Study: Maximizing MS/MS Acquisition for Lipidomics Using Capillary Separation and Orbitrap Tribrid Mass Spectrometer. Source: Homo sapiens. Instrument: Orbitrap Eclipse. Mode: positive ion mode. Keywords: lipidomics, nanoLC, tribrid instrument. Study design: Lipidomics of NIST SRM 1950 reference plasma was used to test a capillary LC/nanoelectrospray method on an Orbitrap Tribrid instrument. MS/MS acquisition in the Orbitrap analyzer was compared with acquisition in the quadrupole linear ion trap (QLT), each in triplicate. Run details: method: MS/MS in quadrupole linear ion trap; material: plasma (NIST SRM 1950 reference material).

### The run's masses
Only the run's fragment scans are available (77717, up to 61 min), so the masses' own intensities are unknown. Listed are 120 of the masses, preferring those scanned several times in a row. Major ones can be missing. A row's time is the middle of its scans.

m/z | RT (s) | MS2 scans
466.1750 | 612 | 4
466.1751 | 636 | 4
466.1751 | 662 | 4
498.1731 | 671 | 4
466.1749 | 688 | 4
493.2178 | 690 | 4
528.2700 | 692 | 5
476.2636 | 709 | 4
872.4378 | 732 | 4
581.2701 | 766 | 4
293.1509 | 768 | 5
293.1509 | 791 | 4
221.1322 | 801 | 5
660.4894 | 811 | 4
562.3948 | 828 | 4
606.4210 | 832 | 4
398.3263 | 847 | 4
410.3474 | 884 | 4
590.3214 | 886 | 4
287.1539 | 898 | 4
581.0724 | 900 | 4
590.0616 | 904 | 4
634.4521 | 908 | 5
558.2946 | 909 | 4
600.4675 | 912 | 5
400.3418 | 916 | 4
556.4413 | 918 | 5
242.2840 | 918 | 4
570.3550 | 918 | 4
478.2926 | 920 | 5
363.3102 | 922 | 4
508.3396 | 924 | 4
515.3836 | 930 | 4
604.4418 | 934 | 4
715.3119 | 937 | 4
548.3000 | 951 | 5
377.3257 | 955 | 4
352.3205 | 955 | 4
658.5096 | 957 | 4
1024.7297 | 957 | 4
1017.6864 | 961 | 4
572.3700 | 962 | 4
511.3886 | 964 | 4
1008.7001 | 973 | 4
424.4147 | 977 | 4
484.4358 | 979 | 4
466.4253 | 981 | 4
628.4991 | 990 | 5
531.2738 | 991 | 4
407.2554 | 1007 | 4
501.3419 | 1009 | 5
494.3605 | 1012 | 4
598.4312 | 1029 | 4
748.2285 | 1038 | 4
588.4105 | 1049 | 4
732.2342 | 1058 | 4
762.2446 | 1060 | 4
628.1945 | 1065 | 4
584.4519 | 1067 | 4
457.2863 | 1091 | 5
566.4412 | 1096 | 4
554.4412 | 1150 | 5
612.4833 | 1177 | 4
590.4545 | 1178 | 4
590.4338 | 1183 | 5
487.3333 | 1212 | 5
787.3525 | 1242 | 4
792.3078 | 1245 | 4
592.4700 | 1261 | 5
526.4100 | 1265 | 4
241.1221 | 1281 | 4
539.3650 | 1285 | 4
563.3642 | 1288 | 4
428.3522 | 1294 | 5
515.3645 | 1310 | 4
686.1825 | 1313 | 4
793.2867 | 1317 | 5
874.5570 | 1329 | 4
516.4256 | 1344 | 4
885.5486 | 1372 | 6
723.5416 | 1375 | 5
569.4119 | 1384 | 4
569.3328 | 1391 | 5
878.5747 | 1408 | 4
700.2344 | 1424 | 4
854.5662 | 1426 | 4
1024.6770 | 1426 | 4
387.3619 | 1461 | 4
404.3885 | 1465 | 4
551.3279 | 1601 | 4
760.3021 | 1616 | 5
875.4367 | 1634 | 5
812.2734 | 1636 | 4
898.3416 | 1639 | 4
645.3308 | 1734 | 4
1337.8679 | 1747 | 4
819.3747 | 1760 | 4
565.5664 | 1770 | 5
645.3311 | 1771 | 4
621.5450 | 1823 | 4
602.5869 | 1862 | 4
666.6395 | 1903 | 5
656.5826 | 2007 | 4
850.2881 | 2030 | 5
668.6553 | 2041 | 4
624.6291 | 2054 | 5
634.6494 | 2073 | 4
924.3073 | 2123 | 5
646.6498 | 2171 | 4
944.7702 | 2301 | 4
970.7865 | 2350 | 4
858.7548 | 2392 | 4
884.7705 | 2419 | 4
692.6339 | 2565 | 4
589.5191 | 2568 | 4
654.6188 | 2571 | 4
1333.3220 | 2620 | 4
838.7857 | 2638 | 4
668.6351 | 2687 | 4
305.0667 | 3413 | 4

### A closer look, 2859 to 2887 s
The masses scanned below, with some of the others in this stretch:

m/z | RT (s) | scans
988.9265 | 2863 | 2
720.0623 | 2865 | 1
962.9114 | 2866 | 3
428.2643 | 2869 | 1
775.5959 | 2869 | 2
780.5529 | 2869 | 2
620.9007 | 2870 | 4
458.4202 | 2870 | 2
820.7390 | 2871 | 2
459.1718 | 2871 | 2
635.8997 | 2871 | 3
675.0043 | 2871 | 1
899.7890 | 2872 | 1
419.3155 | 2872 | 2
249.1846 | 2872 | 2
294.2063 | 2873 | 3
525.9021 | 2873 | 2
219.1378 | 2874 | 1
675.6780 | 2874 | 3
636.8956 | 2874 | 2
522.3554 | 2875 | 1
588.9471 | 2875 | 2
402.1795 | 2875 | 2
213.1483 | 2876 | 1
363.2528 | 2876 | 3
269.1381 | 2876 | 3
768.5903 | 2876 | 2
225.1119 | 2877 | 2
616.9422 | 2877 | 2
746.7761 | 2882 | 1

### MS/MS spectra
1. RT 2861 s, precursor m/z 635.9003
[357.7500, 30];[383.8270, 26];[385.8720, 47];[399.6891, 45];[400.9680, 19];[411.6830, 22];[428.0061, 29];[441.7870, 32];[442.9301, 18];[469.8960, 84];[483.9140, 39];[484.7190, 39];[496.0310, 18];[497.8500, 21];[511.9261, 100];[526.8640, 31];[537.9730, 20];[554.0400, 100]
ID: Likely inorganic or metal-containing ion.

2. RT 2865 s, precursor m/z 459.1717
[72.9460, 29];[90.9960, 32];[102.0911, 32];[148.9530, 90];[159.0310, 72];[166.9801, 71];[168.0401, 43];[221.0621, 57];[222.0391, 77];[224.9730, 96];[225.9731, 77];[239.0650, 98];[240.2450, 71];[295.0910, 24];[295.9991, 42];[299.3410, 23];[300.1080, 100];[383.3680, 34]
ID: Formula: undetermined. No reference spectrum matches.

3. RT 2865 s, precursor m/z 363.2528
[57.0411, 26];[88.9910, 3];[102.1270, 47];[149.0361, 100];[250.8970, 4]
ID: Ion formula C22H35O4+; adduct and structure open. This scan alone may not settle the call. Much of the strong signal is not assigned to this ion.

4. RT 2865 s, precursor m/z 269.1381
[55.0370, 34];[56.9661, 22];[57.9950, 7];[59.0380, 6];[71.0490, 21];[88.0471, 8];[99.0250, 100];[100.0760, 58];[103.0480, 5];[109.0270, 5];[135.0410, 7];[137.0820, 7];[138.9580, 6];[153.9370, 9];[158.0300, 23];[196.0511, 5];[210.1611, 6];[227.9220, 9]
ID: Formula: undetermined. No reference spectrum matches.

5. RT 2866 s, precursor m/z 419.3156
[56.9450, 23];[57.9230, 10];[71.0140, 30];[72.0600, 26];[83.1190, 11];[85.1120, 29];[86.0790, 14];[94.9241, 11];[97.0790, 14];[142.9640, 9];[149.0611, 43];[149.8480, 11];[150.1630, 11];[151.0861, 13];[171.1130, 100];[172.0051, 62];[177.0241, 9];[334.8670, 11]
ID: Ion formula probably C26H43O4+. Much of the strong signal is not assigned to this ion.

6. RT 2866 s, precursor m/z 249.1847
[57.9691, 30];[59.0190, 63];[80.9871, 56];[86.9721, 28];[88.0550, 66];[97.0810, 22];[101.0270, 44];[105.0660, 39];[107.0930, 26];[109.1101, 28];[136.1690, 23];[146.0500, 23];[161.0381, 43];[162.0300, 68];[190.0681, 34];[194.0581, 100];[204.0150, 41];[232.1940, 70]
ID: Formula: undetermined. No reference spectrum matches.

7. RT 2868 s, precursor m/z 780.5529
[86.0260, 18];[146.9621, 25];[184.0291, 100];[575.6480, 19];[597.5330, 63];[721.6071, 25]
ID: Ion formula probably C44H79NO8P+.

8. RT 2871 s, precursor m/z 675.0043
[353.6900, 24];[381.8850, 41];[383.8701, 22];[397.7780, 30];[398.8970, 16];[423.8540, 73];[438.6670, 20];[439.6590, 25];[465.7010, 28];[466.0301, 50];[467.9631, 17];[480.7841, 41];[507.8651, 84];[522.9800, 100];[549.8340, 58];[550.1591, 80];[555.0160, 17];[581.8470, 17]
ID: Likely inorganic or metal-containing ion.

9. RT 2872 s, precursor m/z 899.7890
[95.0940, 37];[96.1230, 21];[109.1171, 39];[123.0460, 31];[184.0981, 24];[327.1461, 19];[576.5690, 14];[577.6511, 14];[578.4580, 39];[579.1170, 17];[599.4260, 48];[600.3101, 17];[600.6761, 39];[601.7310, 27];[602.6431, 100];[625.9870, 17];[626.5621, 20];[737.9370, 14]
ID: Ion formula C57H104NO6+; adduct and structure open. What was isolated is the M+1 isotope of that ion.

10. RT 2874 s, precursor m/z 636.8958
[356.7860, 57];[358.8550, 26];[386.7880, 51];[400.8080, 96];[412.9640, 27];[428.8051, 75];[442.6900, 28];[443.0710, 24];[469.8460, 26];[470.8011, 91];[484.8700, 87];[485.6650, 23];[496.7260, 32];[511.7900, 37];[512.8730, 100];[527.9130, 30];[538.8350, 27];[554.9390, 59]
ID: Likely inorganic or metal-containing ion.

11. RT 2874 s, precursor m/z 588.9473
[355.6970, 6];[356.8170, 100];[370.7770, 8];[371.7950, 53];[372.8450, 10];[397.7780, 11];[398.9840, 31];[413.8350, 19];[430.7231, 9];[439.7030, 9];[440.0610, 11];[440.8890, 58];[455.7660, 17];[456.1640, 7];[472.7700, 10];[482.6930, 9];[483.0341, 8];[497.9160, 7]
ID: Likely inorganic or metal-containing ion.

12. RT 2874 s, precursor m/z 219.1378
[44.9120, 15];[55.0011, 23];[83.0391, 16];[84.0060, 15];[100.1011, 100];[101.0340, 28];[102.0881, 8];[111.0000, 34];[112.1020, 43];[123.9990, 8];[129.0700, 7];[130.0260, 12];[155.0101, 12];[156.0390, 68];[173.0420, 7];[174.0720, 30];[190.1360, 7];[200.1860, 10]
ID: Formula: undetermined. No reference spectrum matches.

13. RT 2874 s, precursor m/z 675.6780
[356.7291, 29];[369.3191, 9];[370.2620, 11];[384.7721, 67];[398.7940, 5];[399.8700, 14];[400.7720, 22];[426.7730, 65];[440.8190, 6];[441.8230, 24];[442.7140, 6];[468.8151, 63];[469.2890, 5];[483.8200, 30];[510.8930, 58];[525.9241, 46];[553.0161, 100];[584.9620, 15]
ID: Likely inorganic or metal-containing ion.

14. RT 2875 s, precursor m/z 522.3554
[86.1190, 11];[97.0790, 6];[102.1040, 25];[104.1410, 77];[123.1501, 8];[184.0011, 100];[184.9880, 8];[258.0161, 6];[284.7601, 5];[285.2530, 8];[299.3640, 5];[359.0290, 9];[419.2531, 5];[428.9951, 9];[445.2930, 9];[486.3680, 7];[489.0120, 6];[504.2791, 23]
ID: Ion formula C26H53NO7P+; adduct and structure open. This scan alone may not settle the call.

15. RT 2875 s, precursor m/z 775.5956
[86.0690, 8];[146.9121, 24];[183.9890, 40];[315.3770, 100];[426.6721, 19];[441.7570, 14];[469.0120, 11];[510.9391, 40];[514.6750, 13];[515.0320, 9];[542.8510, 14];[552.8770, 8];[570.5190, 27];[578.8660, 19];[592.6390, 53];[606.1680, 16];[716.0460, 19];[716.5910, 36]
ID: Ion formula probably C42H84N2O8P+. Much of the strong signal is not assigned to this ion.

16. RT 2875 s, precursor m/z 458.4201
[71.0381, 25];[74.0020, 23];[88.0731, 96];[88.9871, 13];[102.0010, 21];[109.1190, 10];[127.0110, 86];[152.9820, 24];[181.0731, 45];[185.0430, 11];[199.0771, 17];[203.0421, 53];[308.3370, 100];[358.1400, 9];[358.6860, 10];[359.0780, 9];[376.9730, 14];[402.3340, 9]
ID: Ion formula probably C27H56NO4+. Much of the strong signal is not assigned to this ion.

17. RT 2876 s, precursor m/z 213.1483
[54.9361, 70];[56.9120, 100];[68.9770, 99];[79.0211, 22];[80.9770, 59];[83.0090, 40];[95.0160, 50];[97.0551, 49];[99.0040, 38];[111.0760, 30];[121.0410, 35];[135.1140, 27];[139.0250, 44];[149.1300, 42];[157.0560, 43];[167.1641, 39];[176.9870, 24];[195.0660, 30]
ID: Ion formula probably C12H21O3+. This spectrum alone may not be enough to confirm it. Much of the strong signal is not assigned to this ion.

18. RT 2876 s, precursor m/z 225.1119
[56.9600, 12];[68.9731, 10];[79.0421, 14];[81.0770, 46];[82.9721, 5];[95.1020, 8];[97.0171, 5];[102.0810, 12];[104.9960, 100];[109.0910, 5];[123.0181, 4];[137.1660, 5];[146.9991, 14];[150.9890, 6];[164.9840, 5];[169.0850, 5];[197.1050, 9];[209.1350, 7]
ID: C12H17O4+; most likely C12H16O4 as [M+H]+. No structure assigned. This scan alone may not settle the call.
Structure candidates for C12H16O4 [M+H]+, most likely first: (2-prop-2-enoyloxycyclohexyl) prop-2-enoate, C=CC(=O)OC1CCCCC1OC(=O)C=C 15% | (4-prop-2-enoyloxycyclohexyl) prop-2-enoate, C=CC(=O)OC1CCC(OC(=O)C=C)CC1 7% | (3-prop-2-enoyloxycyclohexyl) prop-2-enoate, C=CC(=O)OC1CCCC(OC(=O)C=C)C1 3% | something else 75%
Fragment ions: 169.0850 C9H13O3+ (loss of C3H4O)

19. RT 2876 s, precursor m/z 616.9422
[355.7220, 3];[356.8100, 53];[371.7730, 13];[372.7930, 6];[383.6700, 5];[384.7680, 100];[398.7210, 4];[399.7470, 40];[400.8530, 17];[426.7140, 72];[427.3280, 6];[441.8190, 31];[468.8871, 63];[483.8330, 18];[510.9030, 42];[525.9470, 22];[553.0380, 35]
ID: Likely inorganic or metal-containing ion.

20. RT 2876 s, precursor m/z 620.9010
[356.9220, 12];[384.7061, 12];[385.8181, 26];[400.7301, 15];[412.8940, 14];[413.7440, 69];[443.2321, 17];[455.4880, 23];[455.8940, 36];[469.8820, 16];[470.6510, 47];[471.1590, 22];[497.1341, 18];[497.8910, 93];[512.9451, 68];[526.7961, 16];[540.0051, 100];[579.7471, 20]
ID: Likely inorganic or metal-containing ion.

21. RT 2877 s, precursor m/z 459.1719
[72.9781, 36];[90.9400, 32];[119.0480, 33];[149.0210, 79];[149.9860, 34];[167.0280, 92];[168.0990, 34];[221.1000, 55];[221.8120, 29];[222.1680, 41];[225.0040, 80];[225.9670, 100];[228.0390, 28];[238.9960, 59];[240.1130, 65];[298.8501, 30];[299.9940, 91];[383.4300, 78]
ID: Formula: undetermined. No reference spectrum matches.

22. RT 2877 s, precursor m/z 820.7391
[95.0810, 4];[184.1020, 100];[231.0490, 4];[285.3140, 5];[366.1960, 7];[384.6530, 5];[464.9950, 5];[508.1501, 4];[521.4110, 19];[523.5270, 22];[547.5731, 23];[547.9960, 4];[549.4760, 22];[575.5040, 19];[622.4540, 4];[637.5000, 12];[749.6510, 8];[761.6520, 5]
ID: Ion formula probably C51H98NO6+.

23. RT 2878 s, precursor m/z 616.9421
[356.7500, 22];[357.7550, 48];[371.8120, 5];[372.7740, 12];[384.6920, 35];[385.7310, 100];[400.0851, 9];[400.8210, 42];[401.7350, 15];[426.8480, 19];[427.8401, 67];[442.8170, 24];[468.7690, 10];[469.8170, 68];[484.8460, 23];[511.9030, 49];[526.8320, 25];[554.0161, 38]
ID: Likely inorganic or metal-containing ion.

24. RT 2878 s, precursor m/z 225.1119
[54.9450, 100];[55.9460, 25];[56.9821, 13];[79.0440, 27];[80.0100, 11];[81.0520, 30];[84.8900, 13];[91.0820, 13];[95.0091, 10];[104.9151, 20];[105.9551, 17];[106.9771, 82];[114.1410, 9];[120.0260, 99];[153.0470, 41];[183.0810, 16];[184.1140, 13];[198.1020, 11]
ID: Ion formula C12H17O4+; adduct and structure open. This scan alone may not settle the call. Much of the strong signal is not assigned to this ion.

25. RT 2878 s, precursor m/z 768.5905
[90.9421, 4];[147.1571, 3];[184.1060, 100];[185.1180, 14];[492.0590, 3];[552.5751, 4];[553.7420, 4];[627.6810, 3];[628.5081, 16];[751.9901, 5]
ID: Ion formula probably C44H83NO7P+. Much of the strong signal is not assigned to this ion.

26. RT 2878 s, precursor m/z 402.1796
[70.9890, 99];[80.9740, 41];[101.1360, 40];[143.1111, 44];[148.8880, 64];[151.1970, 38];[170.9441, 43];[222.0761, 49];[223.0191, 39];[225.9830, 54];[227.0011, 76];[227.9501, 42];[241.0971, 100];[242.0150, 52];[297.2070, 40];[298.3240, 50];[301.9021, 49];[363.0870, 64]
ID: Formula: undetermined. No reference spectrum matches.

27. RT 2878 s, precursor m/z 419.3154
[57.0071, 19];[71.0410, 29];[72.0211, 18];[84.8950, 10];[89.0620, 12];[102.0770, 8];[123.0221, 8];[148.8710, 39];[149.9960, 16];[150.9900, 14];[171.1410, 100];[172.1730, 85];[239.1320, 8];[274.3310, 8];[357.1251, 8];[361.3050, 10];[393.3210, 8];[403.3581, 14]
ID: Ion formula probably C26H43O4+. Much of the strong signal is not assigned to this ion.

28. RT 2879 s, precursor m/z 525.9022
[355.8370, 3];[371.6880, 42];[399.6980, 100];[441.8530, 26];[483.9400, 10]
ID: Likely inorganic or metal-containing ion.

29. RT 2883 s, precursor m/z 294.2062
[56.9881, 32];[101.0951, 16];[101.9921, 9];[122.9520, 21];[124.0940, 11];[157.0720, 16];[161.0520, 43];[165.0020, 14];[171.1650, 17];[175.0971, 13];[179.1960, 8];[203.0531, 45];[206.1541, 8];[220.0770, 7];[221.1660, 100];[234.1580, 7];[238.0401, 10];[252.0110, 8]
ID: Ion formula probably C17H28NO3+. Much of the strong signal is not assigned to this ion.

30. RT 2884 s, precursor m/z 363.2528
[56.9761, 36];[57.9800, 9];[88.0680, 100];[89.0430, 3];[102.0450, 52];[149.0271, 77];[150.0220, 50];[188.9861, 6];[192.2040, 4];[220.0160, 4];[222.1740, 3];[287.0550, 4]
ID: Ion formula probably C22H35O4+. Much of the strong signal is not assigned to this ion.

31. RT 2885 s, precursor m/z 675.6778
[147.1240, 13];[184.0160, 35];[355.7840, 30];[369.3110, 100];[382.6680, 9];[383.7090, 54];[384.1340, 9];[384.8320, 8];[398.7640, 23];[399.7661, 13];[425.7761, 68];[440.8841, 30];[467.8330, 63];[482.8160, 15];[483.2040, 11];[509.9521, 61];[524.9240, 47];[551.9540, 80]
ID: Likely inorganic or metal-containing ion.

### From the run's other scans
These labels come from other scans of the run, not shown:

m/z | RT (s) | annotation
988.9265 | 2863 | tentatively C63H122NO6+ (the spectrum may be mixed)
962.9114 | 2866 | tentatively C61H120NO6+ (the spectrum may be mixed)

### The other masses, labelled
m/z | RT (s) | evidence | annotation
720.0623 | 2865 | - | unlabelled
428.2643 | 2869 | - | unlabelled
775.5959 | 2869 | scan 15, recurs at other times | tentatively C42H84N2O8P+ (the spectrum may be mixed) (perhaps background, or a peak's tail)
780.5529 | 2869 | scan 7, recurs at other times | tentatively C44H79NO8P+ (perhaps background, or a peak's tail)
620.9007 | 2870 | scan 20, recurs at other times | probably an inorganic or metal-containing ion (perhaps background, or a peak's tail)
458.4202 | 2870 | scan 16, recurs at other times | tentatively C27H56NO4+ (the spectrum may be mixed) (perhaps background, or a peak's tail)
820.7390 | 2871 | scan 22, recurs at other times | tentatively C51H98NO6+ (perhaps background, or a peak's tail)
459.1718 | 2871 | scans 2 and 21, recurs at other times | unlabelled (perhaps background, or a peak's tail)
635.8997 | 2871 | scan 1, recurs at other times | probably an inorganic or metal-containing ion (perhaps background, or a peak's tail)
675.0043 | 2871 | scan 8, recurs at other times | probably an inorganic or metal-containing ion (perhaps background, or a peak's tail)
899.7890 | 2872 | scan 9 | perhaps an isotope peak of C57H104NO6+
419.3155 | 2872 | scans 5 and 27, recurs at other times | tentatively C26H43O4+ (the spectrum may be mixed) (perhaps background, or a peak's tail)
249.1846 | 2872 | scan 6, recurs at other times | unlabelled (perhaps background, or a peak's tail)
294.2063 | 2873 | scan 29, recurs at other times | tentatively C17H28NO3+ (the spectrum may be mixed) (perhaps background, or a peak's tail)
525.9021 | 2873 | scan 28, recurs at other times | probably an inorganic or metal-containing ion (perhaps background, or a peak's tail)
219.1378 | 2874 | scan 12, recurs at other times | unlabelled (perhaps background, or a peak's tail)
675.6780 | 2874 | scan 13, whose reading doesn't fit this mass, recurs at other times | unlabelled (perhaps background, or a peak's tail)
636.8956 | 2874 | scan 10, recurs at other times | probably an inorganic or metal-containing ion (perhaps background, or a peak's tail)
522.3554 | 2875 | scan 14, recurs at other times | probably C26H53NO7P+ (perhaps background, or a peak's tail)
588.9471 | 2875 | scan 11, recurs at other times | probably an inorganic or metal-containing ion (perhaps background, or a peak's tail)
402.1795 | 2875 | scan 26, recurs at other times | unlabelled (perhaps background, or a peak's tail)
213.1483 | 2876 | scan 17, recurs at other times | tentatively C12H21O3+ (the spectrum may be mixed) (perhaps background, or a peak's tail)
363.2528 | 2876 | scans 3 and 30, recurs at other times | probably C22H35O4+ (the spectrum may be mixed) (perhaps background, or a peak's tail)
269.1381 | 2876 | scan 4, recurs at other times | unlabelled (perhaps background, or a peak's tail)
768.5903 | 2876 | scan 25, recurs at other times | tentatively C44H83NO7P+ (the spectrum may be mixed) (perhaps background, or a peak's tail)
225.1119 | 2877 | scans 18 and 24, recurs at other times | probably C12H16O4 [M+H]+ (perhaps background, or a peak's tail)
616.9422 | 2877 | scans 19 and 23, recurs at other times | probably an inorganic or metal-containing ion (perhaps background, or a peak's tail)
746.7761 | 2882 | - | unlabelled